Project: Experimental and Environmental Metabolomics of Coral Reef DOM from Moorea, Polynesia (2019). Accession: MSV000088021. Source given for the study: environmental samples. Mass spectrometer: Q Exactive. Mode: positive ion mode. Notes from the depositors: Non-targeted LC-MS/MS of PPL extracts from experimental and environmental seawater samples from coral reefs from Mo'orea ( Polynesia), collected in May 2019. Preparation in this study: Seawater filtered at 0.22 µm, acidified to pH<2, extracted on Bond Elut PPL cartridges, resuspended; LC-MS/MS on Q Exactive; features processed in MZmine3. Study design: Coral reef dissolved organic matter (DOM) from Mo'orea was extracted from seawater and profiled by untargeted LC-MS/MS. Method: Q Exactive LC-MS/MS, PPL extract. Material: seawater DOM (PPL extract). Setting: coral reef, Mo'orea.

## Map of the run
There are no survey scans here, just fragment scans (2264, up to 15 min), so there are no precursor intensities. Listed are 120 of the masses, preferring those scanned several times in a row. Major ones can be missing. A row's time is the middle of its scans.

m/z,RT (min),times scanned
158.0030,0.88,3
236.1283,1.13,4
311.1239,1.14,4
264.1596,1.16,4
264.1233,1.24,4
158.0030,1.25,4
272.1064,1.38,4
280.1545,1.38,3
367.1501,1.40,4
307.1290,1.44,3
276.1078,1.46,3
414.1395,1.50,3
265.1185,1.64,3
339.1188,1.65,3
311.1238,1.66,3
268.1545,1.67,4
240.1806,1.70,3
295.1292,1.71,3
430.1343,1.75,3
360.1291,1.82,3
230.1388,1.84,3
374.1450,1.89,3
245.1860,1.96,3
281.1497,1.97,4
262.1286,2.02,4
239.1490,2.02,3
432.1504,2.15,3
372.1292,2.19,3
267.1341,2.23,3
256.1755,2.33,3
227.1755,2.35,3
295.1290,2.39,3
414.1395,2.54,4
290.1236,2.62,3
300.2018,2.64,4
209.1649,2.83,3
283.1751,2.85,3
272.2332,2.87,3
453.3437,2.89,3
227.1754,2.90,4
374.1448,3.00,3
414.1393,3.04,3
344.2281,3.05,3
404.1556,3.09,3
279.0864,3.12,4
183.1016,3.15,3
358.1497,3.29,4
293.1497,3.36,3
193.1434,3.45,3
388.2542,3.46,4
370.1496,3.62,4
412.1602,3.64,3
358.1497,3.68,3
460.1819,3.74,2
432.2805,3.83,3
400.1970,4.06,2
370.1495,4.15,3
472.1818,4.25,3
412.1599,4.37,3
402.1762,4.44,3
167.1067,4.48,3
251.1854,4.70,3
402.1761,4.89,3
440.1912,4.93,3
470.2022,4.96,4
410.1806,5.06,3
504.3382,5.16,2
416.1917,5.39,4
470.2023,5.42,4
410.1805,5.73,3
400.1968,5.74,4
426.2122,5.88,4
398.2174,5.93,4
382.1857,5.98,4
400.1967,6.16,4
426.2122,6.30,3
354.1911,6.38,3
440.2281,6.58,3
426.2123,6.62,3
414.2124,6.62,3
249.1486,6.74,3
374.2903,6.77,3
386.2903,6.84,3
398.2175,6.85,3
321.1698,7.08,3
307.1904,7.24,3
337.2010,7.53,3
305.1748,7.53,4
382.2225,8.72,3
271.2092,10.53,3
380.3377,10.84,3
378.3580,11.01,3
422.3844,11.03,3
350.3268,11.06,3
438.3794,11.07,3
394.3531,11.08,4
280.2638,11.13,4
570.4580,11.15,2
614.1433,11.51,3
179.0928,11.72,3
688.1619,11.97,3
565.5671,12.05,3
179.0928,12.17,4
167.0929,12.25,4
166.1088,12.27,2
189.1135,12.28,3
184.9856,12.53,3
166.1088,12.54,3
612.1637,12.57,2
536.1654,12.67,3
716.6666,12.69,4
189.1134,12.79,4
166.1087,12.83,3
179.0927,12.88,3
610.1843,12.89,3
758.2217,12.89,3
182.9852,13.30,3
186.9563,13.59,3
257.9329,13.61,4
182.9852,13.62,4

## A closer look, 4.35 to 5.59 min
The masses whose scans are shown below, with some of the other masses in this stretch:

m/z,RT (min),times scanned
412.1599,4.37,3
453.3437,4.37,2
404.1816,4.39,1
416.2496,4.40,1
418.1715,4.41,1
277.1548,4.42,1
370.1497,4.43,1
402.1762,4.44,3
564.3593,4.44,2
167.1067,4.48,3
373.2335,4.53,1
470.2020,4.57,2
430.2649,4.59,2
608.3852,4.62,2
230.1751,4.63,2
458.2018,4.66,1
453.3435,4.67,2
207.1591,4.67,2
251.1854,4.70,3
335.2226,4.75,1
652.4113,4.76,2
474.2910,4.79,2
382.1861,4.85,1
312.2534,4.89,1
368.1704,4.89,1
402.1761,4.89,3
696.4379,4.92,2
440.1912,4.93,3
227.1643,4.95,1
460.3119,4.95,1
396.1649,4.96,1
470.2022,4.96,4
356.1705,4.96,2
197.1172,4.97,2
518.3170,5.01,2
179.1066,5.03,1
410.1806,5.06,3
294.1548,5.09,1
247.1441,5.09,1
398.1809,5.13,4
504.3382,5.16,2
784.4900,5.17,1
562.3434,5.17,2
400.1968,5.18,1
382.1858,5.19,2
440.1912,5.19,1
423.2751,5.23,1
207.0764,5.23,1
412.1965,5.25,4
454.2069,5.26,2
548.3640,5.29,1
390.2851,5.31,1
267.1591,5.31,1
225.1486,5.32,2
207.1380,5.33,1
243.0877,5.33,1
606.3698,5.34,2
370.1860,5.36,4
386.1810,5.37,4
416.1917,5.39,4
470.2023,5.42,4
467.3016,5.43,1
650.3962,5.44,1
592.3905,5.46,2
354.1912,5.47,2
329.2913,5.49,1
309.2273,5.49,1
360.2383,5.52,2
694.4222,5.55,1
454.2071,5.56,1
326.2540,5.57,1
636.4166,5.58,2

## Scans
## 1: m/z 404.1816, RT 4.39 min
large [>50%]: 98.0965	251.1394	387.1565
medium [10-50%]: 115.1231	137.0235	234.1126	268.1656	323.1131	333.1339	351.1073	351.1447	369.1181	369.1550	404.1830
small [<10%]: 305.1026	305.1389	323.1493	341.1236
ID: C20H26N3O6+; most likely C20H25N3O6 as [M+H]+. No structure assigned. Class: Benzene and substituted derivatives.
Fragment ions: 404.1830 C20H26N3O6+ (precursor); 387.1565 C20H23N2O6+; 333.1339 C18H21O6+; 323.1493 C17H23O6+; 305.1389 C17H21O5+; 305.1026 C16H17O6+; 268.1656 C13H22N3O3+; 251.1394 C13H19N2O3+; 234.1126 C13H16NO3+; 137.0235 C7H5O3+; 115.1231 C6H15N2+; 98.0965 C6H12N+
Possible structures for C20H25N3O6 [M+H]+ (probability): Myxochelin B, NCC(CCCCNC(=O)c1cccc(O)c1O)NC(=O)c1cccc(O)c1O: 0.43; NC(CCCCNC(=O)c1cccc(O)c1O)CNC(=O)c1cccc(O)c1O (in silico): 0.05; other: 0.52

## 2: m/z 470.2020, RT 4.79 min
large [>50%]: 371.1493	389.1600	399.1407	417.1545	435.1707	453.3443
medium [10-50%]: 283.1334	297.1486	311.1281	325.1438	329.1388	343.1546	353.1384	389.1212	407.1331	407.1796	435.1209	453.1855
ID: Composition C22H32NO10+; not identified further.
Fragment ions: 417.1545 C22H25O8+; 407.1796 C17H29NO10+•; 407.1331 C20H23O9+; 389.1600 C21H25O7+; 371.1493 C21H23O6+; 353.1384 C21H21O5+; 343.1546 C20H23O5+; 329.1388 C19H21O5+; 325.1438 C20H21O4+; 311.1281 C19H19O4+; 297.1486 C19H21O3+

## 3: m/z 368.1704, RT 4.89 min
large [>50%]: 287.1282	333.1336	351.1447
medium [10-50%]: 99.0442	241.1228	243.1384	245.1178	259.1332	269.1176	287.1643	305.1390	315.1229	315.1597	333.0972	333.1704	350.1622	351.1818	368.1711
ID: Composition C18H26NO7+; not identified further.
Fragment ions: 368.1711 C18H26NO7+ (precursor); 351.1447 C18H23O7+; 333.1336 C18H21O6+; 315.1229 C18H19O5+; 305.1390 C17H21O5+; 287.1282 C17H19O4+; 269.1176 C17H17O3+; 259.1332 C16H19O3+; 245.1178 C15H17O3+; 243.1384 C16H19O2+; 241.1228 C16H17O2+; 99.0442 C5H7O2+

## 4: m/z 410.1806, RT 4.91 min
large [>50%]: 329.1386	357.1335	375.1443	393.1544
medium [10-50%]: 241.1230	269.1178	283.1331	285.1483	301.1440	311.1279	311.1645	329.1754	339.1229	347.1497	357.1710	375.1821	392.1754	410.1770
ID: C20H28NO8+; most likely C20H24O8 as [M+NH4]+. No structure assigned.
Fragment ions: 410.1770 C20H28NO8+ (precursor); 393.1544 C20H25O8+; 375.1443 C20H23O7+; 357.1335 C20H21O6+; 347.1497 C19H23O6+; 339.1229 C20H19O5+; 329.1386 C19H21O5+; 311.1279 C19H19O4+; 301.1440 C18H21O4+; 285.1483 C18H21O3+; 283.1331 C18H19O3+; 269.1178 C17H17O3+; 241.1230 C16H17O2+

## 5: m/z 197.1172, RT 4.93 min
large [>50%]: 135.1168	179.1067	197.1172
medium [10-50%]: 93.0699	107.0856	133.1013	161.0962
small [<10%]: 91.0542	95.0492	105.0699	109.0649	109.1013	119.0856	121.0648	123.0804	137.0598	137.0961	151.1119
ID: [M+H]+ of Loliolide (C11H16O3); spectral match. CC1(C)CC(O)CC2(C)OC(=O)C=C12. Compound class: Organoheterocyclic compounds / Benzofurans.
Fragment ions: 197.1172 C11H17O3+ (precursor); 179.1067 C11H15O2+; 161.0962 C11H13O+; 151.1119 C10H15O+; 137.0961 C9H13O+; 137.0598 C8H9O2+; 135.1168 C10H15+; 133.1013 C10H13+; 123.0804 C8H11O+; 121.0648 C8H9O+; 119.0856 C9H11+; 109.1013 C8H13+; 109.0649 C7H9O+; 107.0856 C8H11+; 105.0699 C8H9+; 95.0492 C6H7O+; 93.0699 C7H9+; 91.0542 C7H7+

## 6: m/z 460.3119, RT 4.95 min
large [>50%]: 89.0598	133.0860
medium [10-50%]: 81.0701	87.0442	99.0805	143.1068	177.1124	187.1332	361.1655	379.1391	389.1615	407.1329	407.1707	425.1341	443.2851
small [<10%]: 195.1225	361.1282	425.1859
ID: C20H46NO10+; most likely C20H42O10 as [M+NH4]+. No structure assigned.
Fragment ions: 443.2851 C20H43O10+; 195.1225 C8H19O5+; 187.1332 C10H19O3+; 177.1124 C8H17O4+; 143.1068 C8H15O2+; 133.0860 C6H13O3+; 99.0805 C6H11O+; 89.0598 C4H9O2+; 87.0442 C4H7O2+; 81.0701 C6H9+

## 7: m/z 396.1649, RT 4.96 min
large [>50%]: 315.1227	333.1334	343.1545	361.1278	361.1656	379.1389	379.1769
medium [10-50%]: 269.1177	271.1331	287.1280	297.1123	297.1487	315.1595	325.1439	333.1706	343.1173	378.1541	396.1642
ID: Composition C19H26NO8+; not identified further.
Fragment ions: 396.1642 C19H26NO8+ (precursor); 379.1389 C19H23O8+; 378.1541 C19H24NO7+; 361.1278 C19H21O7+; 343.1173 C19H19O6+; 333.1334 C18H21O6+; 315.1227 C18H19O5+; 297.1123 C18H17O4+; 287.1280 C17H19O4+; 271.1331 C17H19O3+; 269.1177 C17H17O3+

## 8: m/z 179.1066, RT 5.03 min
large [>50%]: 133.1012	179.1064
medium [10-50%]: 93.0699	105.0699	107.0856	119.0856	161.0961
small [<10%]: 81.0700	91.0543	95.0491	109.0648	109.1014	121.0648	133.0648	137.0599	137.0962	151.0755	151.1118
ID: Elutes with scan 5, and the two masses fit one molecule, C11H16O3, as [M+H]+ there and [M+H-H2O]+ here. The ion is then C11H15O2+.
Fragment ions: 179.1064 C11H15O2+ (precursor); 161.0961 C11H13O+; 151.1118 C10H15O+; 151.0755 C9H11O2+; 137.0962 C9H13O+; 137.0599 C8H9O2+; 133.1012 C10H13+; 133.0648 C9H9O+; 121.0648 C8H9O+; 119.0856 C9H11+; 109.1014 C8H13+; 109.0648 C7H9O+; 107.0856 C8H11+; 105.0699 C8H9+; 95.0491 C6H7O+; 93.0699 C7H9+; 91.0543 C7H7+; 81.0700 C6H9+

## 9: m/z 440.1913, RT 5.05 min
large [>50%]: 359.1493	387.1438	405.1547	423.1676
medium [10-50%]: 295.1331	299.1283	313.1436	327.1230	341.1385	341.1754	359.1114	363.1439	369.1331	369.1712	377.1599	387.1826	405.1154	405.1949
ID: C21H30NO9+; most likely C21H26O9 as [M+NH4]+. No structure assigned.
Fragment ions: 405.1547 C21H25O8+; 387.1438 C21H23O7+; 377.1599 C20H25O7+; 369.1331 C21H21O6+; 363.1439 C19H23O7+; 359.1493 C20H23O6+; 341.1385 C20H21O5+; 327.1230 C19H19O5+; 313.1436 C19H21O4+; 299.1283 C18H19O4+; 295.1331 C19H19O3+

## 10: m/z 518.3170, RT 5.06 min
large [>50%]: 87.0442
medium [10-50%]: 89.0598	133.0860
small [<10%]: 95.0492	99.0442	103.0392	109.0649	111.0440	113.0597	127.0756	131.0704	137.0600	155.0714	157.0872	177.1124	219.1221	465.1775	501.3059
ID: C22H48NO12+; most likely C22H44O12 as [M+NH4]+. No structure assigned. Class: Carboxylic acids and derivatives.
Fragment ions: 133.0860 C6H13O3+; 131.0704 C6H11O3+; 89.0598 C4H9O2+; 87.0442 C4H7O2+
Possible structures for C22H44O12 [M+NH4]+ (probability): CC(=O)OCCOCCOCCOCCOCCOCCOCCOCCOCCOCCO (in silico): 0.21; COC(=O)CCOCCOCCOCCOCCOCCOCCOCCOCCOCCO: 0.03; other: 0.76

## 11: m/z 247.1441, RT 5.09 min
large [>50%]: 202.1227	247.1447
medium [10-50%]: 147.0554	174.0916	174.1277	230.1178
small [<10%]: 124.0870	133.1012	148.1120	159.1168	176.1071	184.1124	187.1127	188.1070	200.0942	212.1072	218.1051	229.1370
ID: Composition C14H19N2O2+; not identified further.
Fragment ions: 247.1447 C14H19N2O2+ (precursor); 230.1178 C14H16NO2+; 212.1072 C14H14NO+; 202.1227 C13H16NO+; 174.1277 C12H16N+; 174.0916 C11H12NO+; 147.0554 C8H7N2O+

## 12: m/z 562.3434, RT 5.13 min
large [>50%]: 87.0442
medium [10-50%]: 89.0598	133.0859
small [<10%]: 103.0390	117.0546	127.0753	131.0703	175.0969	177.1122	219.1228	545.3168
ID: C24H52NO13+; most likely C24H48O13 as [M+NH4]+. No structure assigned. Class: Organooxygen compounds.
Fragment ions: 133.0859 C6H13O3+; 131.0703 C6H11O3+; 117.0546 C5H9O3+; 103.0390 C4H7O3+; 89.0598 C4H9O2+; 87.0442 C4H7O2+
Possible structures for C24H48O13 [M+NH4]+ (probability): CC(=O)OCCOCCOCCOCCOCCOCCOCCOCCOCCOCCOCCO (in silico): 0.22; other: 0.78

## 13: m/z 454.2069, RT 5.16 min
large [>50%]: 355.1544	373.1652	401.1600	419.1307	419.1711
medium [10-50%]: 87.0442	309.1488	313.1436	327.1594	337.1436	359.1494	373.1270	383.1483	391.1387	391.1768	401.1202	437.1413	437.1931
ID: C22H32NO9+; most likely C22H28O9 as [M+NH4]+. No structure assigned. Class: Prenol lipids.
Fragment ions: 419.1711 C22H27O8+; 401.1600 C22H25O7+; 391.1768 C21H27O7+; 391.1387 C20H23O8+; 383.1483 C22H23O6+; 373.1652 C21H25O6+; 359.1494 C20H23O6+; 355.1544 C21H23O5+; 337.1436 C21H21O4+; 327.1594 C20H23O4+; 313.1436 C19H21O4+; 309.1488 C20H21O3+; 87.0442 C4H7O2+

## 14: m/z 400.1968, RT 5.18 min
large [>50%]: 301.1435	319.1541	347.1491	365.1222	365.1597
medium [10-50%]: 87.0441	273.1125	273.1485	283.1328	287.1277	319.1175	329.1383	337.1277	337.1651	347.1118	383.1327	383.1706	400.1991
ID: C19H30NO8+; most likely C19H26O8 as [M+NH4]+. No structure assigned.
Fragment ions: 400.1991 C19H30NO8+ (precursor); 383.1706 C19H27O8+; 365.1597 C19H25O7+; 347.1491 C19H23O6+; 337.1651 C18H25O6+; 337.1277 C17H21O7+; 329.1383 C19H21O5+; 319.1541 C18H23O5+; 319.1175 C17H19O6+; 301.1435 C18H21O4+; 287.1277 C17H19O4+; 283.1328 C18H19O3+; 273.1485 C17H21O3+; 273.1125 C16H17O4+; 87.0441 C4H7O2+

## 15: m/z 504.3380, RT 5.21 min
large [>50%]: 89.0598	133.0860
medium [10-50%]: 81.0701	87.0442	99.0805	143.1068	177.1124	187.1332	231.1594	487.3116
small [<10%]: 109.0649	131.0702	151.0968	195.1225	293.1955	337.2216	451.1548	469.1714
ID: C22H50NO11+; most likely C22H46O11 as [M+NH4]+. No structure assigned. Class: Organooxygen compounds.
Fragment ions: 487.3116 C22H47O11+; 231.1594 C12H23O4+; 195.1225 C8H19O5+; 187.1332 C10H19O3+; 177.1124 C8H17O4+; 151.0968 C6H15O4+; 143.1068 C8H15O2+; 133.0860 C6H13O3+; 131.0702 C6H11O3+; 109.0649 C7H9O+; 99.0805 C6H11O+; 89.0598 C4H9O2+; 87.0442 C4H7O2+; 81.0701 C6H9+

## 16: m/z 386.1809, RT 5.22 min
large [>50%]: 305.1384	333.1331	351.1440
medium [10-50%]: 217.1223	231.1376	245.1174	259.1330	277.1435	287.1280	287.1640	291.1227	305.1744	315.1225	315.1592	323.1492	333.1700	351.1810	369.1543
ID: C18H28NO8+; most likely C18H24O8 as [M+NH4]+. No structure assigned.
Fragment ions: 369.1543 C18H25O8+; 351.1440 C18H23O7+; 333.1331 C18H21O6+; 323.1492 C17H23O6+; 315.1225 C18H19O5+; 305.1384 C17H21O5+; 291.1227 C16H19O5+; 287.1280 C17H19O4+; 277.1435 C16H21O4+; 259.1330 C16H19O3+; 245.1174 C15H17O3+; 231.1376 C15H19O2+; 217.1223 C14H17O2+

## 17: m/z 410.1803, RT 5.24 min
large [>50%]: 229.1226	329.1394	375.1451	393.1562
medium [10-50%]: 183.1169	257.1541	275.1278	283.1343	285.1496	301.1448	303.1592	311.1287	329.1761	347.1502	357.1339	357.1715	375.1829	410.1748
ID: C20H28NO8+; most likely C20H24O8 as [M+NH4]+. No structure assigned.
Fragment ions: 375.1451 C20H23O7+; 357.1339 C20H21O6+; 347.1502 C19H23O6+; 329.1394 C19H21O5+; 311.1287 C19H19O4+; 303.1592 C18H23O4+; 301.1448 C18H21O4+; 285.1496 C18H21O3+; 275.1278 C16H19O4+; 257.1541 C17H21O2+; 229.1226 C15H17O2+; 183.1169 C14H15+

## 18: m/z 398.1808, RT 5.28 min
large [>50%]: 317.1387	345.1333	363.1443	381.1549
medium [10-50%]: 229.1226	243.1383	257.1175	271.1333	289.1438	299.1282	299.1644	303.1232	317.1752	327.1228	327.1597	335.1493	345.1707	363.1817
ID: C19H28NO8+; most likely C19H24O8 as [M+NH4]+. No structure assigned.
Fragment ions: 381.1549 C19H25O8+; 363.1443 C19H23O7+; 345.1333 C19H21O6+; 335.1493 C18H23O6+; 327.1228 C19H19O5+; 317.1387 C18H21O5+; 303.1232 C17H19O5+; 299.1282 C18H19O4+; 289.1438 C17H21O4+; 271.1333 C17H19O3+; 257.1175 C16H17O3+; 243.1383 C16H19O2+; 229.1226 C15H17O2+

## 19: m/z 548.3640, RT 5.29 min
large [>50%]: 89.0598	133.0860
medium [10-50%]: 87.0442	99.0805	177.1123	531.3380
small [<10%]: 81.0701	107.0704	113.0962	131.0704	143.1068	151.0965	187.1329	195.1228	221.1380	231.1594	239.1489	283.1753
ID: C24H54NO12+; most likely C24H50O12 as [M+NH4]+. No structure assigned. Class: Organooxygen compounds.
Fragment ions: 531.3380 C24H51O12+; 283.1753 C12H27O7+; 239.1489 C10H23O6+; 195.1228 C8H19O5+; 177.1123 C8H17O4+; 143.1068 C8H15O2+; 133.0860 C6H13O3+; 131.0704 C6H11O3+; 99.0805 C6H11O+; 89.0598 C4H9O2+; 87.0442 C4H7O2+; 81.0701 C6H9+

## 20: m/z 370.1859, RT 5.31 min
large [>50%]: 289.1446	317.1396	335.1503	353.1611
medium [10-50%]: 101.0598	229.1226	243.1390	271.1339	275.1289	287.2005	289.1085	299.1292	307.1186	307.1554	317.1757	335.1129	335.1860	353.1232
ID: C18H28NO7+; most likely C18H24O7 as [M+NH4]+. No structure assigned.
Fragment ions: 335.1503 C18H23O6+; 317.1396 C18H21O5+; 307.1186 C16H19O6+; 289.1446 C17H21O4+; 275.1289 C16H19O4+; 271.1339 C17H19O3+; 243.1390 C16H19O2+; 229.1226 C15H17O2+; 101.0598 C5H9O2+

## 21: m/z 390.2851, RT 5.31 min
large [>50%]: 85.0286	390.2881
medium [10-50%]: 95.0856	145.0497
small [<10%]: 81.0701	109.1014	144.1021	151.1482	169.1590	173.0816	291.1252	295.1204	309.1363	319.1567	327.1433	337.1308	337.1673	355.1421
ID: CAR 13:0;O2, C20H39NO6, [M+H]+; acylcarnitine by its class-specific fragments.
Fragment ions: 390.2881 C20H40NO6+ (precursor); 173.0816 C8H13O4+; 169.1590 C11H21O+; 151.1482 C11H19+; 145.0497 C6H9O4+; 144.1021 C7H14NO2+; 109.1014 C8H13+; 95.0856 C7H11+; 85.0286 C4H5O2+; 81.0701 C6H9+

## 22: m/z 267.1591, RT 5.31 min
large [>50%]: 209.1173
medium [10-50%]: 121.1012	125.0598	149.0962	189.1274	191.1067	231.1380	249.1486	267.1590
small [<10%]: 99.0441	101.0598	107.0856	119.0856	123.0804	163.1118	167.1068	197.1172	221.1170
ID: Composition C15H23O4+; not identified further.
Fragment ions: 267.1590 C15H23O4+ (precursor); 249.1486 C15H21O3+; 231.1380 C15H19O2+; 221.1170 C13H17O3+; 209.1173 C12H17O3+; 197.1172 C11H17O3+; 191.1067 C12H15O2+; 189.1274 C13H17O+; 167.1068 C10H15O2+; 163.1118 C11H15O+; 149.0962 C10H13O+; 125.0598 C7H9O2+; 123.0804 C8H11O+; 121.1012 C9H13+; 119.0856 C9H11+; 107.0856 C8H11+; 101.0598 C5H9O2+; 99.0441 C5H7O2+

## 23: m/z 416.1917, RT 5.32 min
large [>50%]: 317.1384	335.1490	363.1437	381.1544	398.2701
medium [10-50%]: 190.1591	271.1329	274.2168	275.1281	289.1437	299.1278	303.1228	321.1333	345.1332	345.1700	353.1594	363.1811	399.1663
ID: Composition C19H30NO9+; not identified further.
Fragment ions: 399.1663 C19H27O9+; 381.1544 C19H25O8+; 363.1437 C19H23O7+; 353.1594 C18H25O7+; 345.1332 C19H21O6+; 335.1490 C18H23O6+; 321.1333 C17H21O6+; 317.1384 C18H21O5+; 303.1228 C17H19O5+; 299.1278 C18H19O4+; 289.1437 C17H21O4+; 275.1281 C16H19O4+; 271.1329 C17H19O3+; 190.1591 C13H20N+

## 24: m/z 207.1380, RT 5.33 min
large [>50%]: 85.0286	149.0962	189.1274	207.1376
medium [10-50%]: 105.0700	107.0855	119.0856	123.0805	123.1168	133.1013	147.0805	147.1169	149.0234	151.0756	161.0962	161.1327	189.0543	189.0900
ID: Composition C13H19O2+; not identified further.
Fragment ions: 207.1376 C13H19O2+ (precursor); 189.1274 C13H17O+; 161.1327 C12H17+; 161.0962 C11H13O+; 151.0756 C9H11O2+; 149.0962 C10H13O+; 147.1169 C11H15+; 147.0805 C10H11O+; 133.1013 C10H13+; 123.1168 C9H15+; 123.0805 C8H11O+; 119.0856 C9H11+; 107.0855 C8H11+; 105.0700 C8H9+; 85.0286 C4H5O2+

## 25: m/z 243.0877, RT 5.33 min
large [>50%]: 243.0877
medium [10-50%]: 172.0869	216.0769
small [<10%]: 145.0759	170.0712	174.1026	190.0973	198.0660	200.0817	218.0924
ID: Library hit: lumichrome; C12H10N4O2; [M+H]+; c1c(C)c(C)cc2nc3c(=O)[nH]c(=O)[nH]c3nc12. Regioisomers cannot be ruled out by MS2. (Organoheterocyclic compounds > Pteridines and derivatives).
Fragment ions: 243.0877 C12H11N4O2+ (precursor); 216.0769 C11H10N3O2+; 200.0817 C11H10N3O+; 198.0660 C11H8N3O+; 172.0869 C10H10N3+

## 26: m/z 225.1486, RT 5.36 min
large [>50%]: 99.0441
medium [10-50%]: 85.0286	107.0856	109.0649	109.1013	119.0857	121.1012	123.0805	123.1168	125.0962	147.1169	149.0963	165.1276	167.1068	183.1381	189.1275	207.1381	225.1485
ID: C13H21O3+; most likely C13H20O3 as [M+H]+. No structure assigned.
Fragment ions: 225.1485 C13H21O3+ (precursor); 207.1381 C13H19O2+; 189.1275 C13H17O+; 183.1381 C11H19O2+; 167.1068 C10H15O2+; 165.1276 C11H17O+; 149.0963 C10H13O+; 147.1169 C11H15+; 125.0962 C8H13O+; 123.1168 C9H15+; 123.0805 C8H11O+; 121.1012 C9H13+; 119.0857 C9H11+; 109.1013 C8H13+; 109.0649 C7H9O+; 107.0856 C8H11+; 99.0441 C5H7O2+; 85.0286 C4H5O2+

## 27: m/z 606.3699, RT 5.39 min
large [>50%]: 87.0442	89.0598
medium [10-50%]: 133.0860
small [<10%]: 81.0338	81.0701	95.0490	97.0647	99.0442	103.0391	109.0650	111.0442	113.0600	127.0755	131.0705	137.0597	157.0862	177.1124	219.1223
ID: C26H56NO14+; most likely C26H52O14 as [M+NH4]+. No structure assigned. Class: Carboxylic acids and derivatives.
Fragment ions: 177.1124 C8H17O4+; 133.0860 C6H13O3+; 131.0705 C6H11O3+; 127.0755 C7H11O2+; 99.0442 C5H7O2+; 89.0598 C4H9O2+; 87.0442 C4H7O2+
Possible structures for C26H52O14 [M+NH4]+ (probability): CC(=O)OCCOCCOCCOCCOCCOCCOCCOCCOCCOCCOCCOCCO (in silico): 0.23; other: 0.77

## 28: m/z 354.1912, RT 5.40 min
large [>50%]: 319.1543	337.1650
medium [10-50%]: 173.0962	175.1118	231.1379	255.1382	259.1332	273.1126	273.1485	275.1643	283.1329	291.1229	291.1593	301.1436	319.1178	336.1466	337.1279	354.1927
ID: C18H28NO6+; most likely C18H24O6 as [M+NH4]+. No structure assigned.
Fragment ions: 354.1927 C18H28NO6+ (precursor); 337.1650 C18H25O6+; 319.1543 C18H23O5+; 301.1436 C18H21O4+; 291.1593 C17H23O4+; 291.1229 C16H19O5+; 283.1329 C18H19O3+; 275.1643 C17H23O3+; 273.1485 C17H21O3+; 273.1126 C16H17O4+; 259.1332 C16H19O3+; 255.1382 C17H19O2+; 231.1379 C15H19O2+; 175.1118 C12H15O+; 173.0962 C12H13O+

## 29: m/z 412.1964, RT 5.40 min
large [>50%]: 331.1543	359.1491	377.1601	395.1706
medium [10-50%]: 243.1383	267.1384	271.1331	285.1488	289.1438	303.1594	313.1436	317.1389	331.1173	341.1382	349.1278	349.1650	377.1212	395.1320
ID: C20H30NO8+; most likely C20H26O8 as [M+NH4]+. No structure assigned.
Fragment ions: 395.1706 C20H27O8+; 377.1601 C20H25O7+; 359.1491 C20H23O6+; 349.1650 C19H25O6+; 349.1278 C18H21O7+; 341.1382 C20H21O5+; 331.1543 C19H23O5+; 331.1173 C18H19O6+; 317.1389 C18H21O5+; 313.1436 C19H21O4+; 303.1594 C18H23O4+; 289.1438 C17H21O4+; 285.1488 C18H21O3+; 271.1331 C17H19O3+; 267.1384 C18H19O2+; 243.1383 C16H19O2+

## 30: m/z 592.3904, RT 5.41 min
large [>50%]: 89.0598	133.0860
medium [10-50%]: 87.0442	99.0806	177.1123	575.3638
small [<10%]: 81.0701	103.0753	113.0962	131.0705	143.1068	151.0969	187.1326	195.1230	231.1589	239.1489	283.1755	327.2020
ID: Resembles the [M+NH4]+ spectrum of dodecaethylene glycol (OCCOCCOCCOCCOCCOCCOCCOCCOCCOCCOCCOCCO, m/z 564.3590); the precursor differs by +C2H4. Likely C26H54O13, observed as [M+NH4]+. The scaffold is a hypothesis.
Fragment ions: 575.3638 C26H55O13+; 177.1123 C8H17O4+; 133.0860 C6H13O3+; 131.0705 C6H11O3+; 89.0598 C4H9O2+; 87.0442 C4H7O2+

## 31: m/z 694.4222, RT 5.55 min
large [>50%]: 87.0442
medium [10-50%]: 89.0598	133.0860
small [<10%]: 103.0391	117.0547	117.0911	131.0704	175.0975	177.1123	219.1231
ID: C30H64NO16+; most likely C30H60O16 as [M+NH4]+. No structure assigned. Class: Organooxygen compounds.
Fragment ions: 177.1123 C8H17O4+; 133.0860 C6H13O3+; 131.0704 C6H11O3+; 117.0547 C5H9O3+; 103.0391 C4H7O3+; 89.0598 C4H9O2+; 87.0442 C4H7O2+
Possible structures for C30H60O16 [M+NH4]+ (probability): CC(=O)OCCOCCOCCOCCOCCOCCOCCOCCOCCOCCOCCOCCOCCOCCO (in silico): 0.18; other: 0.82

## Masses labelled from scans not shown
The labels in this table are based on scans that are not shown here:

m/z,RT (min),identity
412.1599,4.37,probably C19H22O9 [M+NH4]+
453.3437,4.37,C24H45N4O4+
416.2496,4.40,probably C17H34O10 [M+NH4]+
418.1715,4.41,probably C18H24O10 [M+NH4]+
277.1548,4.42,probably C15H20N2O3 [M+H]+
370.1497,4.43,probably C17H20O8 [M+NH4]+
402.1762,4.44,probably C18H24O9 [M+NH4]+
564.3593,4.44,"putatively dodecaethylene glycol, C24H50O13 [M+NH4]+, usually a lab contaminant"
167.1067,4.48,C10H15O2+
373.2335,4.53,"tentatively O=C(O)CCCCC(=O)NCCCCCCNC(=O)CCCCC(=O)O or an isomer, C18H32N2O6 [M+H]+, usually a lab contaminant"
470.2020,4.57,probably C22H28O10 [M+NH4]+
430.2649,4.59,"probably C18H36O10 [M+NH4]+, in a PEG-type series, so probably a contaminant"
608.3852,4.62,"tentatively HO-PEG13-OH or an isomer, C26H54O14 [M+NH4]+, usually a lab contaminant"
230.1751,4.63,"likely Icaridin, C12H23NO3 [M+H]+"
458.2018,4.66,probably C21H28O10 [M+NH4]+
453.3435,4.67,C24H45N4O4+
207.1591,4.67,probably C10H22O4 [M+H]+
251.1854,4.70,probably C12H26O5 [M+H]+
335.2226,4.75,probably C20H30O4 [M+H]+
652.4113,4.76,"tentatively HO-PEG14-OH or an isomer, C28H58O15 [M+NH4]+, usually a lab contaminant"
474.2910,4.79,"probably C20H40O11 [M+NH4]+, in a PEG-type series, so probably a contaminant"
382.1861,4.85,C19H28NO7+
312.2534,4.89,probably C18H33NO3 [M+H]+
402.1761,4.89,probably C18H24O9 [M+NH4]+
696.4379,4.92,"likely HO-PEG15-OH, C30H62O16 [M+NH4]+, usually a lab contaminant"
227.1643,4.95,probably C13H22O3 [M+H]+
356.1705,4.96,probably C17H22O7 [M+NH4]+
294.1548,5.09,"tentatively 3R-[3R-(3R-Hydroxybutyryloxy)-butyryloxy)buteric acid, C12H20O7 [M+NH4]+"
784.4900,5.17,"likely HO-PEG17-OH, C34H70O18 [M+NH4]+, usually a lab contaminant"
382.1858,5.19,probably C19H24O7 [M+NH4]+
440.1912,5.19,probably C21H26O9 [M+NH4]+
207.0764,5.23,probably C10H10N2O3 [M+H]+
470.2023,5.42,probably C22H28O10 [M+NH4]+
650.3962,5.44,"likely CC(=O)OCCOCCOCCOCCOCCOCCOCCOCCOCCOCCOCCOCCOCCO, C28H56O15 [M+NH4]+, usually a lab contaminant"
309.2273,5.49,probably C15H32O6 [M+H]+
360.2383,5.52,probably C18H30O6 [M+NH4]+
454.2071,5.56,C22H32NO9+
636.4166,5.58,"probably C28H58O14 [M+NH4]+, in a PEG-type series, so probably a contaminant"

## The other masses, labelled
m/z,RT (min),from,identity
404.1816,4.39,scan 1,probably C20H25N3O6 [M+H]+
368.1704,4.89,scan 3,C18H26NO7+
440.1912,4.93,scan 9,probably C21H26O9 [M+NH4]+
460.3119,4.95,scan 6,"probably C20H42O10 [M+NH4]+, in a PEG-type series, so probably a contaminant"
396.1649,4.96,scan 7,C19H26NO8+
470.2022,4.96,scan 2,C22H32NO10+
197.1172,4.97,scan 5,"putatively Loliolide, C11H16O3 [M+H]+"
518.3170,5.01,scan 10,"probably C22H44O12 [M+NH4]+, in a PEG-type series, so probably a contaminant"
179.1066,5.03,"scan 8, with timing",probably [M+H-H2O]+ of the molecule that gives 197.1172 (putatively Loliolide)
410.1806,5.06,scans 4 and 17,probably C20H24O8 [M+NH4]+
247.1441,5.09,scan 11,C14H19N2O2+
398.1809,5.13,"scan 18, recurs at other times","probably C19H24O8 [M+NH4]+ (perhaps background, or a peak's tail)"
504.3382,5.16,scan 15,"probably C22H46O11 [M+NH4]+, in a PEG-type series, so probably a contaminant"
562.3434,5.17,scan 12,"probably C24H48O13 [M+NH4]+, in a PEG-type series, so probably a contaminant"
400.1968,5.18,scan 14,probably C19H26O8 [M+NH4]+
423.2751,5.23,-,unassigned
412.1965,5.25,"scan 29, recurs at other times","probably C20H26O8 [M+NH4]+ (perhaps background, or a peak's tail)"
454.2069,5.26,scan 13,probably C22H28O9 [M+NH4]+
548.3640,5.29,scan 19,"probably C24H50O12 [M+NH4]+, in a PEG-type series, so probably a contaminant"
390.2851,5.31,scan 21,"CAR 13:0;O2, C20H39NO6 [M+H]+"
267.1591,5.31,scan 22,C15H23O4+
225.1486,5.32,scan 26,probably C13H20O3 [M+H]+
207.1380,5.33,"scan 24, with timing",probably [M+H-H2O]+ of the molecule that gives 225.1486 (C13H20O3)
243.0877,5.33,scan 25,"putatively lumichrome, C12H10N4O2 [M+H]+"
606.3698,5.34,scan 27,"probably C26H52O14 [M+NH4]+, in a PEG-type series, so probably a contaminant"
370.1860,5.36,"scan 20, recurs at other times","probably C18H24O7 [M+NH4]+ (perhaps background, or a peak's tail)"
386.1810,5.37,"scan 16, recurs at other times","probably C18H24O8 [M+NH4]+ (perhaps background, or a peak's tail)"
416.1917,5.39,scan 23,C19H30NO9+
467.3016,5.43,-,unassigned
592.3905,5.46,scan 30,"probably C26H54O13 [M+NH4]+, in a PEG-type series, so probably a contaminant"
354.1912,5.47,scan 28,probably C18H24O6 [M+NH4]+
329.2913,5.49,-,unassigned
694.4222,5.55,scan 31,"probably C30H60O16 [M+NH4]+, in a PEG-type series, so probably a contaminant"
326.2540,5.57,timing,probably [M+NH4]+ of the molecule that gives 309.2273 (C15H32O6)

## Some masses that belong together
- At 4.97 min, 2 masses probably come from one molecule, putatively Loliolide (C11H16O3): 197.1172 [M+H]+ and 179.1066 [M+H-H2O]+.
- At 5.32 min, 2 masses probably come from one molecule, C13H20O3: 225.1486 [M+H]+ and 207.1380 [M+H-H2O]+.
- At 5.49 min, 2 masses probably come from one molecule, C15H32O6: 309.2273 [M+H]+ and 326.2540 [M+NH4]+.